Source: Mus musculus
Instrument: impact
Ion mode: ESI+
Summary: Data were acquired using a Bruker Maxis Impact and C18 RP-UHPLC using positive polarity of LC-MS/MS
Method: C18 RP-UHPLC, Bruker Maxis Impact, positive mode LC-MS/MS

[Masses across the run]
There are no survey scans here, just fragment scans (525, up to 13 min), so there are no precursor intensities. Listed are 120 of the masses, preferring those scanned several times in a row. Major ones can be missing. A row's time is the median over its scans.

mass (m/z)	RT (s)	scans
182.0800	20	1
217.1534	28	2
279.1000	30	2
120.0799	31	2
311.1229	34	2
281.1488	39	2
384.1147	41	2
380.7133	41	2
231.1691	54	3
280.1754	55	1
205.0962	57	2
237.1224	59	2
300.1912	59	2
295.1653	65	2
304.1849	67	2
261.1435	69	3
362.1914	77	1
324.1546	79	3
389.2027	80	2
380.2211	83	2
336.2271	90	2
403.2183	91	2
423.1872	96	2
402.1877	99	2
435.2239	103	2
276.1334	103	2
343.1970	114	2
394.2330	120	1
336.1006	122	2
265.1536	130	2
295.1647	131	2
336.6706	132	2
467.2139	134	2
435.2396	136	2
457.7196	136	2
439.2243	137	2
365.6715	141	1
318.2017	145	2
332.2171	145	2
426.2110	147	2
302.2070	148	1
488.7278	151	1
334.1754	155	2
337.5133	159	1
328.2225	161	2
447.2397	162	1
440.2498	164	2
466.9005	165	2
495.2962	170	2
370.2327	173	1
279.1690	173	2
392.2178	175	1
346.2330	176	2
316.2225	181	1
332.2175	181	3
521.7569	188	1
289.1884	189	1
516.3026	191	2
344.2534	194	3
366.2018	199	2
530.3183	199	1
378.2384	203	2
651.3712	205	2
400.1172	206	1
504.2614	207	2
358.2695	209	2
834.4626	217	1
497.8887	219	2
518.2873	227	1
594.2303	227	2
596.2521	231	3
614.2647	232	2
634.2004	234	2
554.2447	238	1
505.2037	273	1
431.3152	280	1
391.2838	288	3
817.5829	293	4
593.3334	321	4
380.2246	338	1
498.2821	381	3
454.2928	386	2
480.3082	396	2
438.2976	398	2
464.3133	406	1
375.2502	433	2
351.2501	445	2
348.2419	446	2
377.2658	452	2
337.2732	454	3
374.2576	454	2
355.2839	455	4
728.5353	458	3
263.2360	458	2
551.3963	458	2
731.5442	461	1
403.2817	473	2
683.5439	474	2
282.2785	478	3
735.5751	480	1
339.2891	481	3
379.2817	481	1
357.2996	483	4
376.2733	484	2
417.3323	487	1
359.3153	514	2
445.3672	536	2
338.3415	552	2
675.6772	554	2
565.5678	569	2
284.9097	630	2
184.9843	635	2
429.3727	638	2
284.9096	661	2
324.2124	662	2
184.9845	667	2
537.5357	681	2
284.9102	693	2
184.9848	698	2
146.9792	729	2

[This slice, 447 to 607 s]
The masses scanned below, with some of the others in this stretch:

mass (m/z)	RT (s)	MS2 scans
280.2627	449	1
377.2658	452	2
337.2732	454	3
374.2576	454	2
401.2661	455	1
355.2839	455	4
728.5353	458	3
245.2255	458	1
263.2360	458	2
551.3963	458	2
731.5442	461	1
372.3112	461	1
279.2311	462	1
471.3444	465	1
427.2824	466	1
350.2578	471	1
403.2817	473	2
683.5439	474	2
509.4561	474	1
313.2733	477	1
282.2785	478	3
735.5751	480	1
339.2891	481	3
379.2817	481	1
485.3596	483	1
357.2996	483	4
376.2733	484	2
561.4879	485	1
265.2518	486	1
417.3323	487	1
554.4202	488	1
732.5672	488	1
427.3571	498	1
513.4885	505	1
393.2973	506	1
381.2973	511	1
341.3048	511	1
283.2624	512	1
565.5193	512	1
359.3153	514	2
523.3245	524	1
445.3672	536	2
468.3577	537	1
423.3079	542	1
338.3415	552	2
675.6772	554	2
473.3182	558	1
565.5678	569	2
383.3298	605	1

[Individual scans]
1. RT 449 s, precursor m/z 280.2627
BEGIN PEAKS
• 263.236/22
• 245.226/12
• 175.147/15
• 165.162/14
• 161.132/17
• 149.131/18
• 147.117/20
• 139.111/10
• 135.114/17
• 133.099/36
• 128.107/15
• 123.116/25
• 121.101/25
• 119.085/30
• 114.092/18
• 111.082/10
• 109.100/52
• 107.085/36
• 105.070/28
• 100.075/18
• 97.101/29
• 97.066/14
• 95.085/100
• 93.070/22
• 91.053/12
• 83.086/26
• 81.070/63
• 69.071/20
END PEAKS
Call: A weak lead: FA 18:2 amide, C18H33NO, [M+H]+. (p = 0.65).
Annotated peaks:
  263.236 C18H31O+ (loss of NH3)
  245.226 C18H29+ (loss of H2O + NH3)
  165.162 C12H21+
  149.131 C11H17+
  147.117 C11H15+
  139.111 C9H15O+
  128.107 C7H14NO+
  123.116 C9H15+
  121.101 C9H13+
  119.085 C9H11+
  109.100 C8H13+
  107.085 C8H11+
  105.070 C8H9+
  100.075 C5H10NO+
  97.101 C7H13+
  95.085 C7H11+
  93.070 C7H9+
  91.053 C7H7+
  83.086 C6H11+
  81.070 C6H9+

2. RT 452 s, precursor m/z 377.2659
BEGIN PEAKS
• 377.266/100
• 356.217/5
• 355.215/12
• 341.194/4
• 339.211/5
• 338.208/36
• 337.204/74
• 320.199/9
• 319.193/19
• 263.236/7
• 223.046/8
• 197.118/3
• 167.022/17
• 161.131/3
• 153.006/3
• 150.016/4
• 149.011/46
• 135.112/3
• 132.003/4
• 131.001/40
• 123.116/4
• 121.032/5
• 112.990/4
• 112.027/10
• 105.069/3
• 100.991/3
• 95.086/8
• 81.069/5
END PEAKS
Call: The ion is C21H38NaO4+. Another ion of the same compound would help confirm this. Much of the strong signal is not assigned to this ion.

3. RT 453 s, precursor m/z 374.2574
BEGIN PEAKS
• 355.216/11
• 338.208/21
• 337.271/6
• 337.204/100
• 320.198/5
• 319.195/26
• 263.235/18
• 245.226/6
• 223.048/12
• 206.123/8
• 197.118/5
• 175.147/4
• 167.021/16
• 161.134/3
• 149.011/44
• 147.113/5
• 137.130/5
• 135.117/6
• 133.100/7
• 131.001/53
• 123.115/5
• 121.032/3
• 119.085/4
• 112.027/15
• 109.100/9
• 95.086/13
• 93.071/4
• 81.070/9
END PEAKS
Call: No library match. No confident formula. Small ions: 135.117 C10H15+, 133.100 C10H13+, 109.100 C8H13+, 95.086 C7H11+.

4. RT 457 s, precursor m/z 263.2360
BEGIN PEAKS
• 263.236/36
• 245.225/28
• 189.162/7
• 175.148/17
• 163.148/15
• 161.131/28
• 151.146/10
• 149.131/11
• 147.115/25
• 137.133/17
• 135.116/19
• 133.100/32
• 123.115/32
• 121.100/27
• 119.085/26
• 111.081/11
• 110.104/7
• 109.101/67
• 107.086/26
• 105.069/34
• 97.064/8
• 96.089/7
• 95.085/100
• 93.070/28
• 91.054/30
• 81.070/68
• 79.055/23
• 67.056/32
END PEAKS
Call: The ion is C18H31O+. (p = 1.00). Class: Fatty Acyls.
Annotated peaks:
  263.236 precursor
  245.225 C18H29+ (loss of H2O)
  189.162 C14H21+ (loss of C4H10O)
  175.148 C13H19+ (loss of C5H12O)
  161.131 C12H17+
  149.131 C11H17+
  147.115 C11H15+
  135.116 C10H15+
  133.100 C10H13+
  123.115 C9H15+
  121.100 C9H13+
  119.085 C9H11+
  111.081 C7H11O+
  109.101 C8H13+
  107.086 C8H11+
  105.069 C8H9+
  97.064 C6H9O+
  95.085 C7H11+
  91.054 C7H7+
  81.070 C6H9+
  79.055 C6H7+

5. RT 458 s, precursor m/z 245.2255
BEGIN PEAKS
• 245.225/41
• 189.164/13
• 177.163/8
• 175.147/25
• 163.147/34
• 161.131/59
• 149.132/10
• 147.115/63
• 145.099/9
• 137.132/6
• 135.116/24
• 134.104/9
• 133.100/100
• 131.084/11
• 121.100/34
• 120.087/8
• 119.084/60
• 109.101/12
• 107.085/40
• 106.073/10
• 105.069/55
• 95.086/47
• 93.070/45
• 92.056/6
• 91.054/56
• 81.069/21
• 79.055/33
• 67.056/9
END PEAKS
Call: The ion is C18H29+. (p = 1.00).
Annotated peaks:
  245.225 precursor
  189.164 C14H21+ (loss of C4H8)
  177.163 C13H21+ (loss of C5H8)
  175.147 C13H19+ (loss of C5H10)
  163.147 C12H19+ (loss of C6H10)
  161.131 C12H17+ (loss of C6H12)
  149.132 C11H17+ (loss of C7H12)
  147.115 C11H15+ (loss of C7H14)
  137.132 C10H17+
  135.116 C10H15+
  133.100 C10H13+
  131.084 C10H11+
  121.100 C9H13+
  119.084 C9H11+
  109.101 C8H13+
  107.085 C8H11+
  105.069 C8H9+
  93.070 C7H9+
  91.054 C7H7+
  81.069 C6H9+

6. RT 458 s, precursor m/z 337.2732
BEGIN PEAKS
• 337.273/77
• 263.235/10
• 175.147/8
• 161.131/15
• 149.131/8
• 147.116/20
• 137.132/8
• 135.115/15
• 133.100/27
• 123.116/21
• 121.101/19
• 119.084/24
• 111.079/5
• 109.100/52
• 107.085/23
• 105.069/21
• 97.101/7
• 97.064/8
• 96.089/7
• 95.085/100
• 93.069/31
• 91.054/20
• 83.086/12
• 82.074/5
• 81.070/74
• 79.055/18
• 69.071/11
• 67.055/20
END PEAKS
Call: A weak lead: MG 18:2, C21H38O4, [M+H-H2O]+. (p = 0.58).
Annotated peaks:
  337.273 precursor
  263.235 C18H31O+ (loss of C3H6O2)
  175.147 C13H19+
  161.131 C12H17+
  149.131 C11H17+
  147.116 C11H15+
  137.132 C10H17+
  135.115 C10H15+
  133.100 C10H13+
  123.116 C9H15+
  121.101 C9H13+
  119.084 C9H11+
  111.079 C7H11O+
  109.100 C8H13+
  107.085 C8H11+
  105.069 C8H9+
  97.101 C7H13+
  97.064 C6H9O+
  95.085 C7H11+
  93.069 C7H9+
  91.054 C7H7+
  83.086 C6H11+
  81.070 C6H9+
  79.055 C6H7+

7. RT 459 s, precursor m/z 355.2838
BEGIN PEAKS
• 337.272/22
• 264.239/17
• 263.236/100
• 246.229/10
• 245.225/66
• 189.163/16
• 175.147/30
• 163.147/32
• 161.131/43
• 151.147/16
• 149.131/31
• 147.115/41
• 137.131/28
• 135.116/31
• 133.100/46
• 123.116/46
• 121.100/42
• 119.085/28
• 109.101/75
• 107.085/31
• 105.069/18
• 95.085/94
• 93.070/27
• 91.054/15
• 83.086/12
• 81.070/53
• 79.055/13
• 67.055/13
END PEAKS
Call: Comes out with scan 6, and together they fit one molecule, C21H38O4, as [M+H-H2O]+ there and [M+H]+ here. The ion is then C21H39O4+.
Annotated peaks:
  337.272 C21H37O3+ (loss of H2O)
  263.236 C18H31O+ (loss of C3H8O3)
  245.225 C18H29+
  189.163 C14H21+
  175.147 C13H19+
  163.147 C12H19+
  161.131 C12H17+
  151.147 C11H19+
  149.131 C11H17+
  147.115 C11H15+
  137.131 C10H17+
  135.116 C10H15+
  133.100 C10H13+
  123.116 C9H15+
  121.100 C9H13+
  119.085 C9H11+
  109.101 C8H13+
  107.085 C8H11+
  105.069 C8H9+
  95.085 C7H11+
  93.070 C7H9+
  91.054 C7H7+
  83.086 C6H11+
  81.070 C6H9+
  79.055 C6H7+

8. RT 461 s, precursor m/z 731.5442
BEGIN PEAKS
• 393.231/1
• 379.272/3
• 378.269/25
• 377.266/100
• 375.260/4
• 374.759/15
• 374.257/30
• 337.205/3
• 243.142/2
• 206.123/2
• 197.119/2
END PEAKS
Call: Probably MG 18:2, C21H38O4, as [2M+Na]+. Another ion of the same compound would help confirm this. (p = 0.83)

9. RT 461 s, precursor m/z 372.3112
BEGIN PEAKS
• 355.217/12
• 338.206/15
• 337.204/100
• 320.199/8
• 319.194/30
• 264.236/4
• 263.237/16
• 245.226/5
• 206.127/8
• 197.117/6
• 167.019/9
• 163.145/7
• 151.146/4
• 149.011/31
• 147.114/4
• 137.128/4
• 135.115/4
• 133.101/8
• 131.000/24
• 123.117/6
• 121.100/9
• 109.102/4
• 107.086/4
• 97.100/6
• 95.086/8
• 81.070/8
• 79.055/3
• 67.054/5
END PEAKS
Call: Comes out with scan 8, and together they fit one molecule, C21H38O4, as [2M+Na]+ there and [M+NH4]+ here. The ion is then C21H42NO4+.

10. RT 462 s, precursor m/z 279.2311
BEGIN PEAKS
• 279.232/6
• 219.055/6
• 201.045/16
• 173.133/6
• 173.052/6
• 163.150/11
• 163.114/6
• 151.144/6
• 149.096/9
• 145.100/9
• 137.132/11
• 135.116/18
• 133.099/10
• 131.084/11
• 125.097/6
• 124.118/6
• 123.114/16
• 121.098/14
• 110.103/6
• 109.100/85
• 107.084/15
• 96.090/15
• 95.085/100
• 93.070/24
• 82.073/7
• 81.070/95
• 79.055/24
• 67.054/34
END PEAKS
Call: The ion is C18H31O2+. (p = 1.00).
Annotated peaks:
  279.232 precursor
  149.096 C10H13O+
  145.100 C11H13+
  137.132 C10H17+
  135.116 C10H15+
  133.099 C10H13+
  131.084 C10H11+
  109.100 C8H13+
  107.084 C8H11+
  95.085 C7H11+
  81.070 C6H9+
  79.055 C6H7+
  67.054 C5H7+

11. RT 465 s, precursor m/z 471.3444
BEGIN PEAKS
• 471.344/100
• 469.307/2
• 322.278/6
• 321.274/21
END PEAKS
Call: Best ion formula, uncertain: C28H48NaO4+. A better scan would help confirm this. (p = 0.84).
Annotated peaks:
  471.344 precursor
  321.274 C19H38NaO2+

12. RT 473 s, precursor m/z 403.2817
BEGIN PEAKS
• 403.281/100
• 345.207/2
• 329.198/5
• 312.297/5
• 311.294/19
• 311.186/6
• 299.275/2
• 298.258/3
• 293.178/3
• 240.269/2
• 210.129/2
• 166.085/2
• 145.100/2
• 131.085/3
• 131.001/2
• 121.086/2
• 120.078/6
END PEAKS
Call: A weak lead: MG 20:3, C23H40O4, [M+Na]+. Another ion of the same compound would help confirm this. (p = 0.69).
Annotated peaks:
  403.281 precursor
  311.294 C20H39O2+ (loss of C3HNaO2)
  145.100 C11H13+
  131.085 C10H11+
  121.086 C5H13O3+

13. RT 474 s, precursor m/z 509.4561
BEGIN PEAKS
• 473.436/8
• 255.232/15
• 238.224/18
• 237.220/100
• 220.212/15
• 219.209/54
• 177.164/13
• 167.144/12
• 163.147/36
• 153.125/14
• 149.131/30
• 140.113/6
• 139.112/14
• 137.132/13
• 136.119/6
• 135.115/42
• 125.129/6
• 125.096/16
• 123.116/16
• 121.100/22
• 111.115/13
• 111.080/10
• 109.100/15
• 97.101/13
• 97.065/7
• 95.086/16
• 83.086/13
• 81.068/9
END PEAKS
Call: The ion is C32H61O4+. (p = 1.00).
Annotated peaks:
  255.232 C16H31O2+
  237.220 C16H29O+
  219.209 C16H27+
  177.164 C13H21+
  163.147 C12H19+
  149.131 C11H17+
  139.112 C9H15O+
  137.132 C10H17+
  135.115 C10H15+
  125.096 C8H13O+
  123.116 C9H15+
  121.100 C9H13+
  111.080 C7H11O+
  109.100 C8H13+
  97.101 C7H13+
  97.065 C6H9O+
  95.086 C7H11+
  83.086 C6H11+

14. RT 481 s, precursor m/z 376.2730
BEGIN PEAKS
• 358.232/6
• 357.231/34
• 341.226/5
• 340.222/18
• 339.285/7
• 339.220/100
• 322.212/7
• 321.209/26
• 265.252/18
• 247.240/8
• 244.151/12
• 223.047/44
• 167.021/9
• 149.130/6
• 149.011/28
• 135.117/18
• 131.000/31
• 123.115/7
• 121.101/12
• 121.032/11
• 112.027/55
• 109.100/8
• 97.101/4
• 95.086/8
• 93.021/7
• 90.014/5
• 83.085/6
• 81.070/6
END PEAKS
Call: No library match. No confident formula. Small ions: 135.117 C10H15+, 121.101 C9H13+, 109.100 C8H13+, 83.085 C6H11+, 81.070 C6H9+.

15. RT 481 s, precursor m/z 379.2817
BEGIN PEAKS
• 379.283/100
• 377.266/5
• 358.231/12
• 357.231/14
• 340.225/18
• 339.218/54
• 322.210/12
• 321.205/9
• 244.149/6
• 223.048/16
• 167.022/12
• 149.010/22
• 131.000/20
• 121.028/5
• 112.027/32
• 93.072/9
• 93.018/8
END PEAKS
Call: The ion is C21H40NaO4+. Another ion of the same compound would help confirm this. Much of the strong signal is not assigned to this ion.

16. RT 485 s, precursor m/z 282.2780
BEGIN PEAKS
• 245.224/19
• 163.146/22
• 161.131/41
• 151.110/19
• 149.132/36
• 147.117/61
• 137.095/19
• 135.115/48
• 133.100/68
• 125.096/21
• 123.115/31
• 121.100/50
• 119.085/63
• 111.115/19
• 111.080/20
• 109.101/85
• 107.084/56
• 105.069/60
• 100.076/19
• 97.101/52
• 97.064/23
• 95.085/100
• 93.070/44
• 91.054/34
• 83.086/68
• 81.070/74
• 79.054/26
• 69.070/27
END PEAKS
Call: The ion is C18H36NO+. (p = 0.91).
Annotated peaks:
  151.110 C10H15O+
  149.132 C11H17+
  147.117 C11H15+
  137.095 C9H13O+
  135.115 C10H15+
  133.100 C10H13+
  125.096 C8H13O+
  123.115 C9H15+
  121.100 C9H13+
  119.085 C9H11+
  111.115 C8H15+
  111.080 C7H11O+
  109.101 C8H13+
  107.084 C8H11+
  105.069 C8H9+
  100.076 C5H10NO+
  97.101 C7H13+
  97.064 C6H9O+
  95.085 C7H11+
  93.070 C7H9+
  91.054 C7H7+
  83.086 C6H11+
  81.070 C6H9+
  79.054 C6H7+
  69.070 C5H9+

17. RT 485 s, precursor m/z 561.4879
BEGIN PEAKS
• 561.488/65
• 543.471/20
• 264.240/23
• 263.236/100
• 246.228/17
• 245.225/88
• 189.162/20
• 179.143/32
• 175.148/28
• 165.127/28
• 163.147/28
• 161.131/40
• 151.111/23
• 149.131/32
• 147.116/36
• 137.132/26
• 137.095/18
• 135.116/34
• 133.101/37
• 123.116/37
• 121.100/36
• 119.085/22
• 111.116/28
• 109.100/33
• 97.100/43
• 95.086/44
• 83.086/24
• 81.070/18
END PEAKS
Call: The ion is C36H65O4+. (p = 1.00).
Annotated peaks:
  561.488 precursor
  543.471 C36H63O3+ (loss of H2O)
  263.236 C18H31O+
  245.225 C18H29+
  189.162 C14H21+
  179.143 C12H19O+
  175.148 C13H19+
  165.127 C11H17O+
  163.147 C12H19+
  161.131 C12H17+
  151.111 C10H15O+
  149.131 C11H17+
  147.116 C11H15+
  137.132 C10H17+
  137.095 C9H13O+
  135.116 C10H15+
  133.101 C10H13+
  123.116 C9H15+
  121.100 C9H13+
  119.085 C9H11+
  111.116 C8H15+
  109.100 C8H13+
  97.100 C7H13+
  95.086 C7H11+
  83.086 C6H11+
  81.070 C6H9+

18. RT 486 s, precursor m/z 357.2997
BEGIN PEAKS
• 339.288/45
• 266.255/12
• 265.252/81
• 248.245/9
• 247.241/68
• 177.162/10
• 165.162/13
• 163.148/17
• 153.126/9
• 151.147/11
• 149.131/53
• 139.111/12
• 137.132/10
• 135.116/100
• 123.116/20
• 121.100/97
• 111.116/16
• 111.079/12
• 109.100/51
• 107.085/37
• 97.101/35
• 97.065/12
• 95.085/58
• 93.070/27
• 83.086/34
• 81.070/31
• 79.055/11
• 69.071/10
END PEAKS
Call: [M+H]+ of MG 18:1, C21H40O4; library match, given at the level the spectrum supports. Double-bond position and branching are not determined.
Annotated peaks:
  339.288 C21H39O3+ (loss of H2O)
  265.252 C18H33O+ (loss of C3H8O3)
  247.241 C18H31+
  177.162 C13H21+
  165.162 C12H21+
  163.148 C12H19+
  153.126 C10H17O+
  151.147 C11H19+
  149.131 C11H17+
  139.111 C9H15O+
  137.132 C10H17+
  135.116 C10H15+
  123.116 C9H15+
  121.100 C9H13+
  111.116 C8H15+
  111.079 C7H11O+
  109.100 C8H13+
  107.085 C8H11+
  97.101 C7H13+
  97.065 C6H9O+
  95.085 C7H11+
  93.070 C7H9+
  83.086 C6H11+
  81.070 C6H9+

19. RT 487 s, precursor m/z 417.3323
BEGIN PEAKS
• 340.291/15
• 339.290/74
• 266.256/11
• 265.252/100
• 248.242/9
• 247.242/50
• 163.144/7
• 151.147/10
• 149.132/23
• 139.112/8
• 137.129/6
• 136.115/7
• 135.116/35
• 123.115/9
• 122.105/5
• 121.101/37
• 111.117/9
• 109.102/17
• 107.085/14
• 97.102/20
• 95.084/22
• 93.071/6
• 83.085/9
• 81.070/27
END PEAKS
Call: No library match. Ranked ion formulas (unconfirmed): C22H45N2O5+, score 0.27. Small ions: 151.147 C11H19+, 149.132 C11H17+, 139.112 C9H15O+, 135.116 C10H15+, 121.101 C9H13+, 111.117 C8H15+, 107.085 C8H11+, 97.102 C7H13+, 83.085 C6H11+, 81.070 C6H9+.

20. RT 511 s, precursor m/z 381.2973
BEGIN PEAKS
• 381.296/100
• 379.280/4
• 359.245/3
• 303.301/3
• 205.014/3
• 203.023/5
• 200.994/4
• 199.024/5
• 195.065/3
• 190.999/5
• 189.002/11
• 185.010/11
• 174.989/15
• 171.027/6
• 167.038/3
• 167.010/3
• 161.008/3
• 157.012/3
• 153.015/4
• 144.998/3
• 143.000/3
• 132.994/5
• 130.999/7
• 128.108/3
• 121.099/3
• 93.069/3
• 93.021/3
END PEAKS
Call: The ion is C21H42NaO4+. Another ion of the same compound would help confirm this.

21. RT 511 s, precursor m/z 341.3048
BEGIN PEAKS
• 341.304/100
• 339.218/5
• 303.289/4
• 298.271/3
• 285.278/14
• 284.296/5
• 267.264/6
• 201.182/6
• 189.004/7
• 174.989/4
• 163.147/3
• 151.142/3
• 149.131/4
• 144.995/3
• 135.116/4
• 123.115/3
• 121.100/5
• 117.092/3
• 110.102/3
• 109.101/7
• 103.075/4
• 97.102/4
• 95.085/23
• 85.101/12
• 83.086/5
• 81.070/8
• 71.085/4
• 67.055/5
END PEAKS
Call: A weak lead: MG 18:0, C21H42O4, [M+H-H2O]+. A better scan would help confirm this. (p = 0.69).
Annotated peaks:
  341.304 precursor
  303.289 C18H39O3+ (loss of C3H2)
  285.278 C18H37O2+ (loss of C3H4O)
  163.147 C12H19+
  149.131 C11H17+
  135.116 C10H15+
  123.115 C9H15+
  121.100 C9H13+
  109.101 C8H13+
  103.075 C5H11O2+
  95.085 C7H11+
  85.101 C6H13+
  83.086 C6H11+
  81.070 C6H9+
  71.085 C5H11+
  67.055 C5H7+

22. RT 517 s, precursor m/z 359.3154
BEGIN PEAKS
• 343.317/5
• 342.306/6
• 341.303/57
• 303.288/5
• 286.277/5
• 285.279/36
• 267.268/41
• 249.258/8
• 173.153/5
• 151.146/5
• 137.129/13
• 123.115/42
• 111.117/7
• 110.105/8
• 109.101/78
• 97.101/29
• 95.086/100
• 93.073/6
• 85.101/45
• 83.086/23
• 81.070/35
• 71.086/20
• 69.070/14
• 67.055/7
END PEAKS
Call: Appears at about the same time as scan 21, and the two masses fit one molecule, C21H42O4, as [M+H-H2O]+ there and [M+H]+ here. [M+H]+ of C21H42O4. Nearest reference: MG 18:0; the fit is partial.
Annotated peaks:
  341.303 C21H41O3+ (loss of H2O)
  285.279 C18H37O2+ (loss of C3H6O2)
  267.268 C18H35O+ (loss of C3H8O3)
  249.258 C18H33+
  151.146 C11H19+
  111.117 C8H15+
  109.101 C8H13+
  97.101 C7H13+
  95.086 C7H11+
  85.101 C6H13+
  83.086 C6H11+
  81.070 C6H9+
  69.070 C5H9+

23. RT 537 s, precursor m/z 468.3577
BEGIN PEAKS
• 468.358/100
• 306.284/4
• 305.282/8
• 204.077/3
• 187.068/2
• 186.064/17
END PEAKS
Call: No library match. Ranked ion formulas (unconfirmed): C29H46N3O2+, score 0.33.

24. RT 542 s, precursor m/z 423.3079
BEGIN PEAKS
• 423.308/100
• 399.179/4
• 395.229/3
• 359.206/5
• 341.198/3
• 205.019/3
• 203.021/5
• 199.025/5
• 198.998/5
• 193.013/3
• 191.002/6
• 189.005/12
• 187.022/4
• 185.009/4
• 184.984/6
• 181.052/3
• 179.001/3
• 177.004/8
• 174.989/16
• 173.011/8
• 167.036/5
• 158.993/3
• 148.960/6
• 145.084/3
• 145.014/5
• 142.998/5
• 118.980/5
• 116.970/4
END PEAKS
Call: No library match. No confident formula.

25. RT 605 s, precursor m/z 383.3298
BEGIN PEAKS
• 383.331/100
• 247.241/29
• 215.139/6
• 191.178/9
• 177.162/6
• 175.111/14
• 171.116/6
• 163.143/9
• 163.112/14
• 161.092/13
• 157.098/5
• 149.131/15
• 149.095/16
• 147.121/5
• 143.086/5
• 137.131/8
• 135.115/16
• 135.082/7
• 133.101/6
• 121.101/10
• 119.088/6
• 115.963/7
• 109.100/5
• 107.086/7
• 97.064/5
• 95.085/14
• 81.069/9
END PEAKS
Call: Tentatively CC(C)CCCC(C)C1CCC2C3=CC=C4CC(=O)CCC4(C)C3CCC21C (C27H42O, [M+H]+). (p = 0.64).
Annotated peaks:
  383.331 precursor
  247.241 C18H31+
  191.178 C14H23+
  177.162 C13H21+
  175.111 C12H15O+
  171.116 C13H15+
  149.131 C11H17+
  149.095 C10H13O+
  143.086 C11H11+
  137.131 C10H17+
  135.115 C10H15+
  133.101 C10H13+
  121.101 C9H13+
  109.100 C8H13+
  107.086 C8H11+
  97.064 C6H9O+
  95.085 C7H11+
  81.069 C6H9+
Possible structures for C27H42O [M+H]+ (probability):
  0.64 CC(C)CCCC(C)C1CCC2C3=CC=C4CC(=O)CCC4(C)C3CCC21C
  0.10 3,5-cholestadien-7-one, CC(C)CCCC(C)C1CCC2C3C(=O)C=C4C=CCCC4(C)C3CCC12C
  0.26 none of these

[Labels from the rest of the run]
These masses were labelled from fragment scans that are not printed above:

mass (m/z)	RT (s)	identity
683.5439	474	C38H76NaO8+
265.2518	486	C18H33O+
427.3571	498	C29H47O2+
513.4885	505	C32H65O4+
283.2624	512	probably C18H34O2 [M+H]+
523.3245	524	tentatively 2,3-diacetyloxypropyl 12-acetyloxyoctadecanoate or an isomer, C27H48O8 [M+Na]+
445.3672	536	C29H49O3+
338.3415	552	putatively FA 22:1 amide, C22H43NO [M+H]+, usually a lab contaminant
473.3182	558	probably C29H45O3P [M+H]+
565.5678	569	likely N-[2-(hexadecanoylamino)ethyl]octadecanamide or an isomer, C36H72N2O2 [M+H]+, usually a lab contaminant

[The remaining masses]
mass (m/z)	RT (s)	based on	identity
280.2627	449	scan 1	tentatively FA 18:2 amide, C18H33NO [M+H]+
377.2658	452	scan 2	probably C21H38NaO4+ (the spectrum may be mixed)
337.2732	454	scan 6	tentatively MG 18:2, C21H38O4 [M+H-H2O]+
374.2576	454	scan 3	unknown
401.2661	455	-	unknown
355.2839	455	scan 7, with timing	probably [M+H]+ of the molecule that gives 337.2732 (tentatively MG 18:2)
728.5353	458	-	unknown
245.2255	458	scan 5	C18H29+
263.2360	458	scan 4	C18H31O+
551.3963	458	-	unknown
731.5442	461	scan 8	likely MG 18:2, C21H38O4 [2M+Na]+
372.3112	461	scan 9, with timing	probably [M+NH4]+ of the molecule that gives 731.5442 (likely MG 18:2)
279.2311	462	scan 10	C18H31O2+
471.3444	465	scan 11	tentatively C28H48NaO4+
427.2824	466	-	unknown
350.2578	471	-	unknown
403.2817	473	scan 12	tentatively MG 20:3, C23H40O4 [M+Na]+
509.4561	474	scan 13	C32H61O4+
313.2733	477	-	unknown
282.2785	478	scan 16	C18H36NO+
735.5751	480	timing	probably [2M+Na]+ of the molecule that gives 357.2996 (putatively MG 18:1)
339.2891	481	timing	probably [M+H-H2O]+ of the molecule that gives 357.2996 (putatively MG 18:1)
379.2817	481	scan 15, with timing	probably [M+Na]+ of the molecule that gives 357.2996 (putatively MG 18:1)
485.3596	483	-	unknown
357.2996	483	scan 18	putatively MG 18:1, C21H40O4 [M+H]+
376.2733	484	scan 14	unknown
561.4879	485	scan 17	C36H65O4+
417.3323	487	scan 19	unknown
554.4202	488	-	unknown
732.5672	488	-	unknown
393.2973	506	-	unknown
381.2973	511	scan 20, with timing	probably [M+Na]+ of the molecule that gives 359.3153 (tentatively MG 18:0 or an isomer)
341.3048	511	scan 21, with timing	probably [M+H-H2O]+ of the molecule that gives 359.3153 (tentatively MG 18:0 or an isomer)
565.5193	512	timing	probably [2M+H]+ of the molecule that gives 283.2624 (C18H34O2)
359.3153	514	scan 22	tentatively MG 18:0 or an isomer, C21H42O4 [M+H]+
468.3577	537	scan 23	unknown
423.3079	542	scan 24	unknown
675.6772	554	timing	probably [2M+H]+ of the molecule that gives 338.3415 (putatively FA 22:1 amide), usually a lab contaminant
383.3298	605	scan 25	tentatively CC(C)CCCC(C)C1CCC2C3=CC=C4CC(=O)CCC4(C)C3CCC21C, C27H42O [M+H]+

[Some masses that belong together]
- At 454 s, 2 masses probably come from one molecule, tentatively MG 18:2 (C21H38O4): 337.2732 [M+H-H2O]+ and 355.2839 [M+H]+.
- At 461 s, 2 masses probably come from one molecule, likely MG 18:2 (C21H38O4): 731.5442 [2M+Na]+ and 372.3112 [M+NH4]+.
- At 483 s, 4 masses probably come from one molecule, putatively MG 18:1 (C21H40O4): 357.2996 [M+H]+, 379.2817 [M+Na]+, 339.2891 [M+H-H2O]+ and 735.5751 [2M+Na]+.
- At 512 s, 2 masses probably come from one molecule, C18H34O2: 283.2624 [M+H]+ and 565.5193 [2M+H]+.
- At 514 s, 3 masses probably come from one molecule, tentatively MG 18:0 or an isomer (C21H42O4): 359.3153 [M+H]+, 381.2973 [M+Na]+ and 341.3048 [M+H-H2O]+.
- At 552 s, 2 masses probably come from one molecule, putatively FA 22:1 amide (C22H43NO), usually a lab contaminant: 338.3415 [M+H]+ and 675.6772 [2M+H]+.